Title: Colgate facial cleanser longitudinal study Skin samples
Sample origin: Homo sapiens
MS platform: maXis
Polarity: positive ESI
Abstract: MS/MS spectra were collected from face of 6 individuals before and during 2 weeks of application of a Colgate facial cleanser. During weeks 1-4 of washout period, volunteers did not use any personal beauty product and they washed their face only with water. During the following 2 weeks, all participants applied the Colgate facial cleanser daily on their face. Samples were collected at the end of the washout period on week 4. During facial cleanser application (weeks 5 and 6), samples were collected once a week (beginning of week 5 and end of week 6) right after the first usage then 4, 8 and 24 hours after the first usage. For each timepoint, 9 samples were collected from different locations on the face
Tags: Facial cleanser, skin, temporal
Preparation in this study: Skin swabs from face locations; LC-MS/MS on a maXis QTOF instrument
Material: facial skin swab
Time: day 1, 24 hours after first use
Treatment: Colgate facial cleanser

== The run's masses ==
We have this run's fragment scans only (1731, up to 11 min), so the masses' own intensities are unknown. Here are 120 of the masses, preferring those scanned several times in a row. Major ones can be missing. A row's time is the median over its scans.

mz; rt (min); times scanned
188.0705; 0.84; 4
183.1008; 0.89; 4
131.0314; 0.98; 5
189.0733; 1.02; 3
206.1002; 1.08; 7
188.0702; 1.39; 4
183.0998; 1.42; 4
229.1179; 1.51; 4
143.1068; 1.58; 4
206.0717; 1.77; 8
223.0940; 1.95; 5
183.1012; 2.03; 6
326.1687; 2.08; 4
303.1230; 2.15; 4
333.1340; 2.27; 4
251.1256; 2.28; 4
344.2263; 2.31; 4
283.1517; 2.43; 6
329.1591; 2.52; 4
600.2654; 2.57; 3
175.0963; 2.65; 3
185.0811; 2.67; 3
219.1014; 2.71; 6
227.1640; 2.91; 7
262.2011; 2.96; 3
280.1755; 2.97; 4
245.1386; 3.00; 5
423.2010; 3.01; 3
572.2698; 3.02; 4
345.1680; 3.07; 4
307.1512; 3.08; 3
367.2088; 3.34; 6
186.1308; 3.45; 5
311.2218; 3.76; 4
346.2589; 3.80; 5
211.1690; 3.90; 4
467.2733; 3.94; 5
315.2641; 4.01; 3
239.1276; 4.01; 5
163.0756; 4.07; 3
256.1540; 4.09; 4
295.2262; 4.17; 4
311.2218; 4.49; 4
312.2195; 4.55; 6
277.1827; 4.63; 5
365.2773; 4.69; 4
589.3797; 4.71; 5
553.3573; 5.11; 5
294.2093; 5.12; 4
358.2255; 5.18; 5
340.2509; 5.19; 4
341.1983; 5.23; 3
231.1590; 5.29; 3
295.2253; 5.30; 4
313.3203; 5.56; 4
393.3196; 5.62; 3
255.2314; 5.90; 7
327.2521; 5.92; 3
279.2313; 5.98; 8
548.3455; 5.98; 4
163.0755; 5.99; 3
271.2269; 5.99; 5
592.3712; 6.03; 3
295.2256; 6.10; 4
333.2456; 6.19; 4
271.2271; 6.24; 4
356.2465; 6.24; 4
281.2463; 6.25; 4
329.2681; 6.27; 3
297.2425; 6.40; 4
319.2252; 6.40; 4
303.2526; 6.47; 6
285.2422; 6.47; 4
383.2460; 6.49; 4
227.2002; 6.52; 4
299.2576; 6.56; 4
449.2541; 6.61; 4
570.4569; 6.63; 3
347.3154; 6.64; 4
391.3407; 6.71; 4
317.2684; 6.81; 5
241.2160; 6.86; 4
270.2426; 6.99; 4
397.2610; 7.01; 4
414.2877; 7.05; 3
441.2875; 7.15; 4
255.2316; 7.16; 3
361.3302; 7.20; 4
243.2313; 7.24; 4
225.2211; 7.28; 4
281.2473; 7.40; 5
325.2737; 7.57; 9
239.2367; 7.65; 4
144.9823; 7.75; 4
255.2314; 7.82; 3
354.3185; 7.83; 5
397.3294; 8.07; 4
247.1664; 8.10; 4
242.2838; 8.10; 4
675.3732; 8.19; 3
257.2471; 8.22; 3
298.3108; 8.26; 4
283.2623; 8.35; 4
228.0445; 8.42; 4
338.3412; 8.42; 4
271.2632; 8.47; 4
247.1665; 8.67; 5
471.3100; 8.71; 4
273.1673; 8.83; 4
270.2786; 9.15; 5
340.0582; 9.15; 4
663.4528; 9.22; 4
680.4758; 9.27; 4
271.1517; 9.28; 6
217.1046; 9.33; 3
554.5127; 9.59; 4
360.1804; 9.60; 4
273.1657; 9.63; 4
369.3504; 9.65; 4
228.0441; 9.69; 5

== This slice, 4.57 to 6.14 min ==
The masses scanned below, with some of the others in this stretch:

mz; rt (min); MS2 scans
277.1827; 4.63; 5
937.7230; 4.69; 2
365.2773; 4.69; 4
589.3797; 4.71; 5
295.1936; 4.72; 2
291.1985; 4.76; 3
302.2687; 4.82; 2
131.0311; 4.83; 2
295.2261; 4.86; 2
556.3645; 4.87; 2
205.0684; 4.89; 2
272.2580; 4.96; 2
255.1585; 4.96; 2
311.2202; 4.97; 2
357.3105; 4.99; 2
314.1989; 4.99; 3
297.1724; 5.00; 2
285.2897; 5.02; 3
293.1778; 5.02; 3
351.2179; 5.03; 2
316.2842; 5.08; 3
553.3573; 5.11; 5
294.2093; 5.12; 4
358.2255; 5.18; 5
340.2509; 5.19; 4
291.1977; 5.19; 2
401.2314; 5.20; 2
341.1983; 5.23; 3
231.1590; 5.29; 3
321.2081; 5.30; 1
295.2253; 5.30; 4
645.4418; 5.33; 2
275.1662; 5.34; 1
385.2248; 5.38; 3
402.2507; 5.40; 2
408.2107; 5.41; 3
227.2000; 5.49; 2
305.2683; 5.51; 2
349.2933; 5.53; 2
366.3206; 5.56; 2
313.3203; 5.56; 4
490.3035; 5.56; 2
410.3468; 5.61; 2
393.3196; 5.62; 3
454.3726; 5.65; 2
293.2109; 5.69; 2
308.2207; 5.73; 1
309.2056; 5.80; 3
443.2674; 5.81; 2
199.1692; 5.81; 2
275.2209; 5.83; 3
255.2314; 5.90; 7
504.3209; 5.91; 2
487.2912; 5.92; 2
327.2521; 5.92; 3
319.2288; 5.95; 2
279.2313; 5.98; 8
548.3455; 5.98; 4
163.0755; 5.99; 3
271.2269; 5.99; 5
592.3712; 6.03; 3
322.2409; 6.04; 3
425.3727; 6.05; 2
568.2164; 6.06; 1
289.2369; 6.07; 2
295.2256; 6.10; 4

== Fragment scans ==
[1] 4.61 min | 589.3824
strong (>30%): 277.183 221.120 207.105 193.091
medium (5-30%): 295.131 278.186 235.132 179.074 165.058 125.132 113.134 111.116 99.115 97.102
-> Composition C28H61O8S2+; not identified further.
Peak assignments:
- m/z 277.183 C14H29O3S+
- m/z 235.132 C14H19O3+
- m/z 221.120 C10H21O3S+
- m/z 207.105 C9H19O3S+
- m/z 193.091 C8H17O3S+
- m/z 179.074 C7H15O3S+
- m/z 165.058 C6H13O3S+
- m/z 125.132 C9H17+
- m/z 111.116 C8H15+
- m/z 97.102 C7H13+

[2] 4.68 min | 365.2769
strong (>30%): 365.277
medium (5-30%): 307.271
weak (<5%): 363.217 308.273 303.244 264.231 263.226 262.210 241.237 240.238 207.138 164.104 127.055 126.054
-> Likely Lauramidopropyl betaine, CCCCCCCCCCCC(=O)NCCC[N+](C)(C)CC(=O)[O-] or a close isomer (C19H38N2O3, [M+Na]+). A better scan would help confirm this.
Peak assignments:
- m/z 365.277 C19H38N2NaO3+ precursor
- m/z 307.271 C17H36N2NaO+ (loss of C2H2O2)
- m/z 164.104 C8H15NNaO+
- m/z 127.055 C10H7+

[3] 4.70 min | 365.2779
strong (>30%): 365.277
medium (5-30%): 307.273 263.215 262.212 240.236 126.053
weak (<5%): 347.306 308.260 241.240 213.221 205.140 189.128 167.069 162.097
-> Likely Lauramidopropyl betaine, CCCCCCCCCCCC(=O)NCCC[N+](C)(C)CC(=O)[O-] or a close isomer (C19H38N2O3, [M+Na]+).
Peak assignments:
- m/z 365.277 C19H38N2NaO3+ precursor
- m/z 308.260 C19H34NO2+
- m/z 262.212 C15H29NNaO+
- m/z 213.221 C14H29O+
- m/z 189.128 C13H17O+
- m/z 167.069 C7H12NaO3+
- m/z 126.053 C4H9NNaO2+

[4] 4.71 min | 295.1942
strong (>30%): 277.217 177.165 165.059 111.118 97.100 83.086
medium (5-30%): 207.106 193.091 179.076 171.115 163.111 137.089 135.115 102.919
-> Best ion formula, uncertain: C14H31O4S+. A better scan would help confirm this.
Candidates for C14H30O4S [M+H]+, with the chance of each:
- sodium-tetradecyl-sulfate, CCCCC(CC)CCC(CC(C)C)OS(=O)(=O)O, p=0.17
- 2-hydroxytetradecane-7-sulfonic acid, CCCCCCCC(CCCCC(C)O)S(=O)(=O)O, p=0.04
- 10-hydroxytetradecane-6-sulfonic acid, CCCCCC(CCCC(O)CCCC)S(=O)(=O)O, p=0.04
- 7-hydroxytetradecane-5-sulfonic acid, CCCCCCCC(O)CC(CCCC)S(=O)(=O)O, p=0.04
- 4-hydroxytetradecane-7-sulfonic acid, CCCCCCCC(CCC(O)CCC)S(=O)(=O)O, p=0.03
- something else, p=0.68
Peak assignments:
- m/z 207.106 C9H19O3S+ (loss of C5H12O)
- m/z 165.059 C6H13O3S+
- m/z 163.111 C11H15O+
- m/z 111.118 C8H15+
- m/z 97.100 C7H13+
- m/z 83.086 C6H11+

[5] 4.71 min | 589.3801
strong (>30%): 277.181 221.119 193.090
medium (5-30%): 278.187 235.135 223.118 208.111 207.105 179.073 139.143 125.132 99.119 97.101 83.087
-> Composition C28H61O8S2+; not identified further.
Peak assignments:
- m/z 235.135 C11H23O3S+
- m/z 221.119 C10H21O3S+
- m/z 207.105 C9H19O3S+
- m/z 193.090 C8H17O3S+
- m/z 179.073 C7H15O3S+
- m/z 125.132 C9H17+
- m/z 97.101 C7H13+
- m/z 83.087 C6H11+

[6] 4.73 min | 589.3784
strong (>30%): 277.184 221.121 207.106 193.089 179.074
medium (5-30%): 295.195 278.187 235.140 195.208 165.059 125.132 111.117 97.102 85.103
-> Composition C28H61O8S2+; not identified further.
Peak assignments:
- m/z 295.195 C14H31O4S+
- m/z 277.184 C14H29O3S+
- m/z 221.121 C10H21O3S+
- m/z 207.106 C9H19O3S+
- m/z 193.089 C8H17O3S+
- m/z 179.074 C7H15O3S+
- m/z 165.059 C6H13O3S+
- m/z 125.132 C9H17+
- m/z 111.117 C8H15+
- m/z 97.102 C7H13+

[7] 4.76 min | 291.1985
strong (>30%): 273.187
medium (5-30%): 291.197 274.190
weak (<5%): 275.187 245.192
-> Likely formula C15H30O3S ([M+H]+, ion C15H31O3S+).
Peak assignments:
- m/z 291.197 C15H31O3S+ precursor
- m/z 273.187 C15H29O2S+ (loss of H2O)
- m/z 245.192 C14H29OS+ (loss of CH2O2)

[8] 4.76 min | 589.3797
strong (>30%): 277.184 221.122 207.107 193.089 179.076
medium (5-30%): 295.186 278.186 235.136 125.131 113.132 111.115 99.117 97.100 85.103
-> Composition C28H61O8S2+; not identified further.
Peak assignments:
- m/z 277.184 C14H29O3S+
- m/z 235.136 C11H23O3S+
- m/z 221.122 C10H21O3S+
- m/z 193.089 C8H17O3S+
- m/z 125.131 C9H17+
- m/z 113.132 C8H17+
- m/z 99.117 C7H15+
- m/z 97.100 C7H13+

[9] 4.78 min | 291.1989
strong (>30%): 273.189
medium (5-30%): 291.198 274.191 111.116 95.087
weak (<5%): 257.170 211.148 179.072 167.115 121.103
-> Likely formula C15H30O3S ([M+H]+, ion C15H31O3S+).
Peak assignments:
- m/z 291.198 C15H31O3S+ precursor
- m/z 273.189 C15H29O2S+ (loss of H2O)
- m/z 179.072 C7H15O3S+
- m/z 111.116 C8H15+

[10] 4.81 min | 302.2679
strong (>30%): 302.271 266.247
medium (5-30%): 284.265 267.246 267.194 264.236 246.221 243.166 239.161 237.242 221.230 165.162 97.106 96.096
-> Best ion formula, uncertain: C17H36NO3+.

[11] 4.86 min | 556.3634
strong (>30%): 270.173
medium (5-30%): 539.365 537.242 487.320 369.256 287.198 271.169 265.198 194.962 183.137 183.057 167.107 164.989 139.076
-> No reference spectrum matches. No formula scored well. Small ions: 139.076 C8H11O2+.

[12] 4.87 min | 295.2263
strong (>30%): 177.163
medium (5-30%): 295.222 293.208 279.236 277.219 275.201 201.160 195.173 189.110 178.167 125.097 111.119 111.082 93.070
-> Likely formula C18H30O3 ([M+H]+, ion C18H31O3+).
Peak assignments:
- m/z 195.173 C13H23O+
- m/z 177.163 C13H21+
- m/z 125.097 C8H13O+
- m/z 93.070 C7H9+

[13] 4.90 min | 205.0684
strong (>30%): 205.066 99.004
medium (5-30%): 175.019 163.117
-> Best ion formula, uncertain: C6H14NaO6+.
Peak assignments:
- m/z 205.066 C6H14NaO6+ precursor
- m/z 99.004 C2H4NaO3+

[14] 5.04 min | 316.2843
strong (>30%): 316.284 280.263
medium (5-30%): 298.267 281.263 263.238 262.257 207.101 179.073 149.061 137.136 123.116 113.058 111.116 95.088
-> Composition C18H38NO3+; not identified further.
Candidates, with the chance of each:
- FA 18:1+1O, CCCCCCCCC1OC1CCCCCCCC(=O)O as [M+NH4]+, p=0.09
- CC1NC(CCCCCCCCCCC(O)CO)CCC1O as [M+H]+, p=0.05
- something else, p=0.86
Peak assignments:
- m/z 316.284 C18H38NO3+ precursor
- m/z 280.263 C18H34NO+ (loss of 2 H2O)
- m/z 263.238 C18H31O+ (loss of 2 H2O + NH3)
- m/z 123.116 C9H15+
- m/z 111.116 C8H15+

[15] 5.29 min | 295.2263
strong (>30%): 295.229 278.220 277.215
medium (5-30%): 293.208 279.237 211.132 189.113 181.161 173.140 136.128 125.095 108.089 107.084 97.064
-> Composition C18H31O3+; not identified further.
Peak assignments:
- m/z 295.229 C18H31O3+ precursor
- m/z 277.215 C18H29O2+ (loss of H2O)
- m/z 211.132 C12H19O3+ (loss of C6H12)
- m/z 125.095 C8H13O+
- m/z 107.084 C8H11+
- m/z 97.064 C6H9O+

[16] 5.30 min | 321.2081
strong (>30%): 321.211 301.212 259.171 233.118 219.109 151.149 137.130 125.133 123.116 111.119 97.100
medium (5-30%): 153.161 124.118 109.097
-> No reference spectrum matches. No formula scored well. Small ions: 125.133 C9H17+, 123.116 C9H15+.

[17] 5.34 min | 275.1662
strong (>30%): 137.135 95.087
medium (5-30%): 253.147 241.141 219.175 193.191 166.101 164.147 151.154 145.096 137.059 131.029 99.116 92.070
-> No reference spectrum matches. No formula scored well. Small ions: 99.116 C7H15+, 92.070 C3H10NO2+.

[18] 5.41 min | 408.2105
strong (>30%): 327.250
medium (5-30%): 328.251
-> Likely formula C17H36O7S ([M+Na]+, ion C17H36NaO7S+). What was isolated is the M+1 isotope of that ion.

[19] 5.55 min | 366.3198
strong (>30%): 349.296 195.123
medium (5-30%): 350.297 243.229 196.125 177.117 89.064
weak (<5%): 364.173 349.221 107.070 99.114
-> Best ion formula, uncertain: C19H44NO5+. This ion alone may not settle the call.
Peak assignments:
- m/z 349.296 C19H41O5+ (loss of NH3)
- m/z 195.123 C8H19O5+
- m/z 107.070 C4H11O3+

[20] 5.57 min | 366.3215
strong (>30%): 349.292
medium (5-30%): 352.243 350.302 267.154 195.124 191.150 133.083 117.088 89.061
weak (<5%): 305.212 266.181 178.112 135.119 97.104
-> Composition C19H44NO5+; not identified further. This ion alone may not settle the call.
Peak assignments:
- m/z 349.292 C19H41O5+ (loss of NH3)

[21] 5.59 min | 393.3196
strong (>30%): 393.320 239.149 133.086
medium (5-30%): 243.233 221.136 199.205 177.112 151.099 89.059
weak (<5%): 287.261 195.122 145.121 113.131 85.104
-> Likely formula C21H44O6 ([M+H]+, ion C21H45O6+).
Candidates for C21H44O6 [M+H]+, with the chance of each:
- 2-[2-[2-[2-(2-undecoxyethoxy)ethoxy]ethoxy]ethoxy]ethanol, CCCCCCCCCCCOCCOCCOCCOCCOCCO, p=0.43
- CCCCCCC(C)CCCOCCOCCOCCOCCOCCO, p=0.05
- CCCCCCCC(C)CCOCCOCCOCCOCCOCCO, p=0.04
- CC(C)CCCCCCCCOCCOCCOCCOCCOCCO, p=0.03
- something else, p=0.45
Peak assignments:
- m/z 393.320 C21H45O6+ precursor
- m/z 243.233 C15H31O2+
- m/z 239.149 C10H23O6+
- m/z 199.205 C13H27O+
- m/z 195.122 C8H19O5+
- m/z 145.121 C8H17O2+
- m/z 113.131 C8H17+

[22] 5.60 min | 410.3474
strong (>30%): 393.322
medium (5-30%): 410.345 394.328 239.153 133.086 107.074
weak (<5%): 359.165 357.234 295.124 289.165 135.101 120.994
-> Comes out with scan 21, and the two masses fit one molecule, C21H44O6, as [M+H]+ there and [M+NH4]+ here. So this ion is probably C21H48NO6+.
Candidates for C21H44O6 [M+NH4]+, with the chance of each:
- 2-[2-[2-[2-(2-undecoxyethoxy)ethoxy]ethoxy]ethoxy]ethanol, CCCCCCCCCCCOCCOCCOCCOCCOCCO, p=0.45
- CC(C)CCCCCCCCOCCOCCOCCOCCOCCO, p=0.09
- CCC(C)CCCCCCCOCCOCCOCCOCCOCCO, p=0.07
- CCCCCCCC(C)CCOCCOCCOCCOCCOCCO, p=0.04
- something else, p=0.35
Peak assignments:
- m/z 410.345 C21H48NO6+ precursor
- m/z 393.322 C21H45O6+ (loss of NH3)
- m/z 135.101 C6H15O3+

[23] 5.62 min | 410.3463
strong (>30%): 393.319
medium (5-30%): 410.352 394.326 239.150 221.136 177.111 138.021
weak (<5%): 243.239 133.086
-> Comes out with scan 21, and the two masses fit one molecule, C21H44O6, as [M+H]+ there and [M+NH4]+ here. So this ion is probably C21H48NO6+.
Candidates for C21H44O6 [M+NH4]+, with the chance of each:
- 2-[2-[2-[2-(2-undecoxyethoxy)ethoxy]ethoxy]ethoxy]ethanol, CCCCCCCCCCCOCCOCCOCCOCCOCCO, p=0.45
- CC(C)CCCCCCCCOCCOCCOCCOCCOCCO, p=0.09
- CCC(C)CCCCCCCOCCOCCOCCOCCOCCO, p=0.07
- CCCCCCCC(C)CCOCCOCCOCCOCCOCCO, p=0.04
- something else, p=0.35
Peak assignments:
- m/z 410.352 C21H48NO6+ precursor
- m/z 393.319 C21H45O6+ (loss of NH3)
- m/z 239.150 C10H23O6+

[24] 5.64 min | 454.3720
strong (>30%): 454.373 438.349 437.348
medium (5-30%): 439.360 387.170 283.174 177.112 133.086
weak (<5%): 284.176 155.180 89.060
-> Likely formula C23H48O7 ([M+NH4]+, ion C23H52NO7+).
Candidates for C23H48O7 [M+NH4]+, with the chance of each:
- CCCCCCCCCCCOCCOCCOCCOCCOCCOCCO, p=0.50
- something else, p=0.50
Peak assignments:
- m/z 454.373 C23H52NO7+ precursor
- m/z 437.348 C23H49O7+ (loss of NH3)
- m/z 283.174 C12H27O7+
- m/z 177.112 C8H17O4+
- m/z 155.180 C11H23+
- m/z 133.086 C6H13O3+
- m/z 89.060 C4H9O2+

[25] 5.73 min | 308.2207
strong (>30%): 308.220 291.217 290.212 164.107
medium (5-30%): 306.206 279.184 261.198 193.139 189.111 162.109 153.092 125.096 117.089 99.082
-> Best ion formula, uncertain: C18H30NO3+.
Peak assignments:
- m/z 308.220 C18H30NO3+ precursor
- m/z 290.212 C18H28NO2+ (loss of H2O)
- m/z 164.107 C10H14NO+
- m/z 153.092 C9H13O2+
- m/z 125.096 C8H13O+
- m/z 99.082 C6H11O+

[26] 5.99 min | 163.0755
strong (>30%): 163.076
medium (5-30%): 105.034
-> Composition C10H11O2+; not identified further. May be an in-source fragment.
Peak assignments:
- m/z 163.076 C10H11O2+ precursor
- m/z 105.034 C7H5O+ (loss of C3H6O)

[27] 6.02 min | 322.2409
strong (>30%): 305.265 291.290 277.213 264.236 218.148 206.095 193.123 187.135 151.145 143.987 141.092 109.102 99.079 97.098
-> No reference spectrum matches. No formula scored well. Small ions: 109.102 C8H13+.

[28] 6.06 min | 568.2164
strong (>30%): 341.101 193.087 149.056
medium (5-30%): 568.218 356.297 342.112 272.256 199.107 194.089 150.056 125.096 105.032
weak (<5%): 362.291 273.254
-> Composition C30H34NO10+; not identified further.
Peak assignments:
- m/z 568.218 C30H34NO10+ precursor
- m/z 342.112 C22H16NO3+
- m/z 341.101 C19H17O6+
- m/z 125.096 C8H13O+
- m/z 105.032 C7H5O+

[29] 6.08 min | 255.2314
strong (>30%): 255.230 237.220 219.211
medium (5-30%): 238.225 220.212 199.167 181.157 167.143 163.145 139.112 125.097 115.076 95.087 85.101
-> Composition C16H31O2+; not identified further. May be an in-source fragment.
Peak assignments:
- m/z 255.230 C16H31O2+ precursor
- m/z 237.220 C16H29O+ (loss of H2O)
- m/z 219.211 C16H27+ (loss of 2 H2O)
- m/z 181.157 C12H21O+ (loss of C4H10O)
- m/z 167.143 C11H19O+ (loss of C5H12O)
- m/z 139.112 C9H15O+
- m/z 115.076 C6H11O2+
- m/z 85.101 C6H13+

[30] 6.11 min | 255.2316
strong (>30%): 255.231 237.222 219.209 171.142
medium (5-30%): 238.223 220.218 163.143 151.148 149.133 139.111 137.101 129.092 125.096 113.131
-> Composition C16H31O2+; not identified further. May be an in-source fragment.
Peak assignments:
- m/z 255.231 C16H31O2+ precursor
- m/z 237.222 C16H29O+ (loss of H2O)
- m/z 219.209 C16H27+ (loss of 2 H2O)
- m/z 151.148 C11H19+
- m/z 139.111 C9H15O+
- m/z 125.096 C8H13O+
- m/z 113.131 C8H17+

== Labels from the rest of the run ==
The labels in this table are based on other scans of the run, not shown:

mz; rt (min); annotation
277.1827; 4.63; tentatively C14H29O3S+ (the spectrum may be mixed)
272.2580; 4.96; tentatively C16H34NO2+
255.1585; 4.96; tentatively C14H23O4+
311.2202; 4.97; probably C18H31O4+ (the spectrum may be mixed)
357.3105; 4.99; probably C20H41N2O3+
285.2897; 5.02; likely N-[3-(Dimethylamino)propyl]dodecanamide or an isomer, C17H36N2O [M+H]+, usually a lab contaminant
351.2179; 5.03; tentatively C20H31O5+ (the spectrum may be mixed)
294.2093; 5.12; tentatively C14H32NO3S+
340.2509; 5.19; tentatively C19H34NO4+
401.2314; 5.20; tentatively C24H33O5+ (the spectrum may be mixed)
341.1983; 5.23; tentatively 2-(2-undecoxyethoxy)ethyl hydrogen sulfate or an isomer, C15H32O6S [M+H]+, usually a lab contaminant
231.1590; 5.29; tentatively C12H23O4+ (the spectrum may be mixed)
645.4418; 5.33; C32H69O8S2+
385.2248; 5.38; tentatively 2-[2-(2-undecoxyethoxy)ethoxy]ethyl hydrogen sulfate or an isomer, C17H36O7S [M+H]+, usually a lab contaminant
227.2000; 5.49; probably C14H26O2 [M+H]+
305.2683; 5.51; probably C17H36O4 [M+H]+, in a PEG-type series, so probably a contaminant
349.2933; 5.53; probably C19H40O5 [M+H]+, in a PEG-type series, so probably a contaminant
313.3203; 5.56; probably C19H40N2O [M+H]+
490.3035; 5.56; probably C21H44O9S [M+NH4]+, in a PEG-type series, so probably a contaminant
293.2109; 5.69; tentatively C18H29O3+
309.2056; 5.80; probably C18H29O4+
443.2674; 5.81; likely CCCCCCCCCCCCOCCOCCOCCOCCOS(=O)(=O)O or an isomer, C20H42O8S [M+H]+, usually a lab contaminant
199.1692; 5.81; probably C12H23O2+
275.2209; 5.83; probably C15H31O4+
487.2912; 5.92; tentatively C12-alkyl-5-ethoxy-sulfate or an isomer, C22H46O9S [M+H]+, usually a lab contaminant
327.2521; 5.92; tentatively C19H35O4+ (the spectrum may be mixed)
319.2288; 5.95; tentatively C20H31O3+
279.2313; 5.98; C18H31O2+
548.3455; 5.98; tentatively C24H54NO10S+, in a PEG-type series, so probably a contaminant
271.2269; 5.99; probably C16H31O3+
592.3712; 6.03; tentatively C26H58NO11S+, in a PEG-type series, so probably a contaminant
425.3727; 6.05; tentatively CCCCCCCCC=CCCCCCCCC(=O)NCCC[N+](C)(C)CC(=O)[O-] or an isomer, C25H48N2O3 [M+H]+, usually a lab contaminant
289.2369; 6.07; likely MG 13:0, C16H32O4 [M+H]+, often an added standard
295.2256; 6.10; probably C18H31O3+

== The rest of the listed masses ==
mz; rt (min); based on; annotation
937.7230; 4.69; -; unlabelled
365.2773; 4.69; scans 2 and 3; likely Lauramidopropyl betaine or an isomer, C19H38N2O3 [M+Na]+, usually a lab contaminant
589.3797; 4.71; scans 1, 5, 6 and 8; C28H61O8S2+
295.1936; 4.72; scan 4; tentatively C14H31O4S+
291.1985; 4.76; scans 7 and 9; probably C15H30O3S [M+H]+
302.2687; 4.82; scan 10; tentatively C17H36NO3+
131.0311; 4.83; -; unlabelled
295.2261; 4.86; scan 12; probably C18H30O3 [M+H]+
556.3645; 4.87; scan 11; unlabelled
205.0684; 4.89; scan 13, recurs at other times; tentatively C6H14NaO6+ (perhaps background, or a peak's tail)
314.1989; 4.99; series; probably an ethoxylated polymer, one of a series 44.026 Da apart in neutral mass
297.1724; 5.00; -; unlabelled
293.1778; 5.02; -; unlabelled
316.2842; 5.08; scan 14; C18H38NO3+
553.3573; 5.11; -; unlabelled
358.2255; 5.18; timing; probably [M+NH4]+ of the molecule that gives 341.1983 (tentatively 2-(2-undecoxyethoxy)ethyl hydrogen sulfate or an isomer), usually a lab contaminant
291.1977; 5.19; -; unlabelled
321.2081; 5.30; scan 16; unlabelled
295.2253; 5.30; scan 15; C18H31O3+
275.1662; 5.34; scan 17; unlabelled
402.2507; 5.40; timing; probably [M+NH4]+ of the molecule that gives 385.2248 (C17H36O7S), usually a lab contaminant
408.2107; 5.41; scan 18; perhaps an isotope peak of C17H36NaO7S+
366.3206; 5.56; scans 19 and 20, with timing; probably [M+NH4]+ of the molecule that gives 349.2933 (C19H40O5), in a PEG-type series, so probably a contaminant
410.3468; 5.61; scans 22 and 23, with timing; probably [M+NH4]+ of the molecule that gives 393.3196 (C21H44O6), in a PEG-type series, so probably a contaminant
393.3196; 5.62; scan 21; probably C21H44O6 [M+H]+, in a PEG-type series, so probably a contaminant
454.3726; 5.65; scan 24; probably C23H48O7 [M+NH4]+, in a PEG-type series, so probably a contaminant
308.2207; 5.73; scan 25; tentatively C18H30NO3+
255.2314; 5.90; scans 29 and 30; C16H31O2+
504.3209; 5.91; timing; probably [M+NH4]+ of the molecule that gives 487.2912 (tentatively C12-alkyl-5-ethoxy-sulfate or an isomer), usually a lab contaminant
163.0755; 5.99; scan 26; C10H11O2+
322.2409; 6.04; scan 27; unlabelled
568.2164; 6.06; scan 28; C30H34NO10+

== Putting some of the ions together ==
- At 5.23 min, 2 masses probably come from one molecule, tentatively 2-(2-undecoxyethoxy)ethyl hydrogen sulfate or an isomer (C15H32O6S), usually a lab contaminant: 341.1983 [M+H]+ and 358.2255 [M+NH4]+.
- At 5.38 min, 2 masses probably come from one molecule, tentatively 2-[2-(2-undecoxyethoxy)ethoxy]ethyl hydrogen sulfate or an isomer (C17H36O7S), usually a lab contaminant: 385.2248 [M+H]+ and 402.2507 [M+NH4]+.
- At 5.53 min, 2 masses probably come from one molecule, C19H40O5, in a PEG-type series, so probably a contaminant: 349.2933 [M+H]+ and 366.3206 [M+NH4]+.
- At 5.62 min, 2 masses probably come from one molecule, C21H44O6, in a PEG-type series, so probably a contaminant: 393.3196 [M+H]+ and 410.3468 [M+NH4]+.
- At 5.92 min, 2 masses probably come from one molecule, tentatively C12-alkyl-5-ethoxy-sulfate or an isomer (C22H46O9S), usually a lab contaminant: 487.2912 [M+H]+ and 504.3209 [M+NH4]+.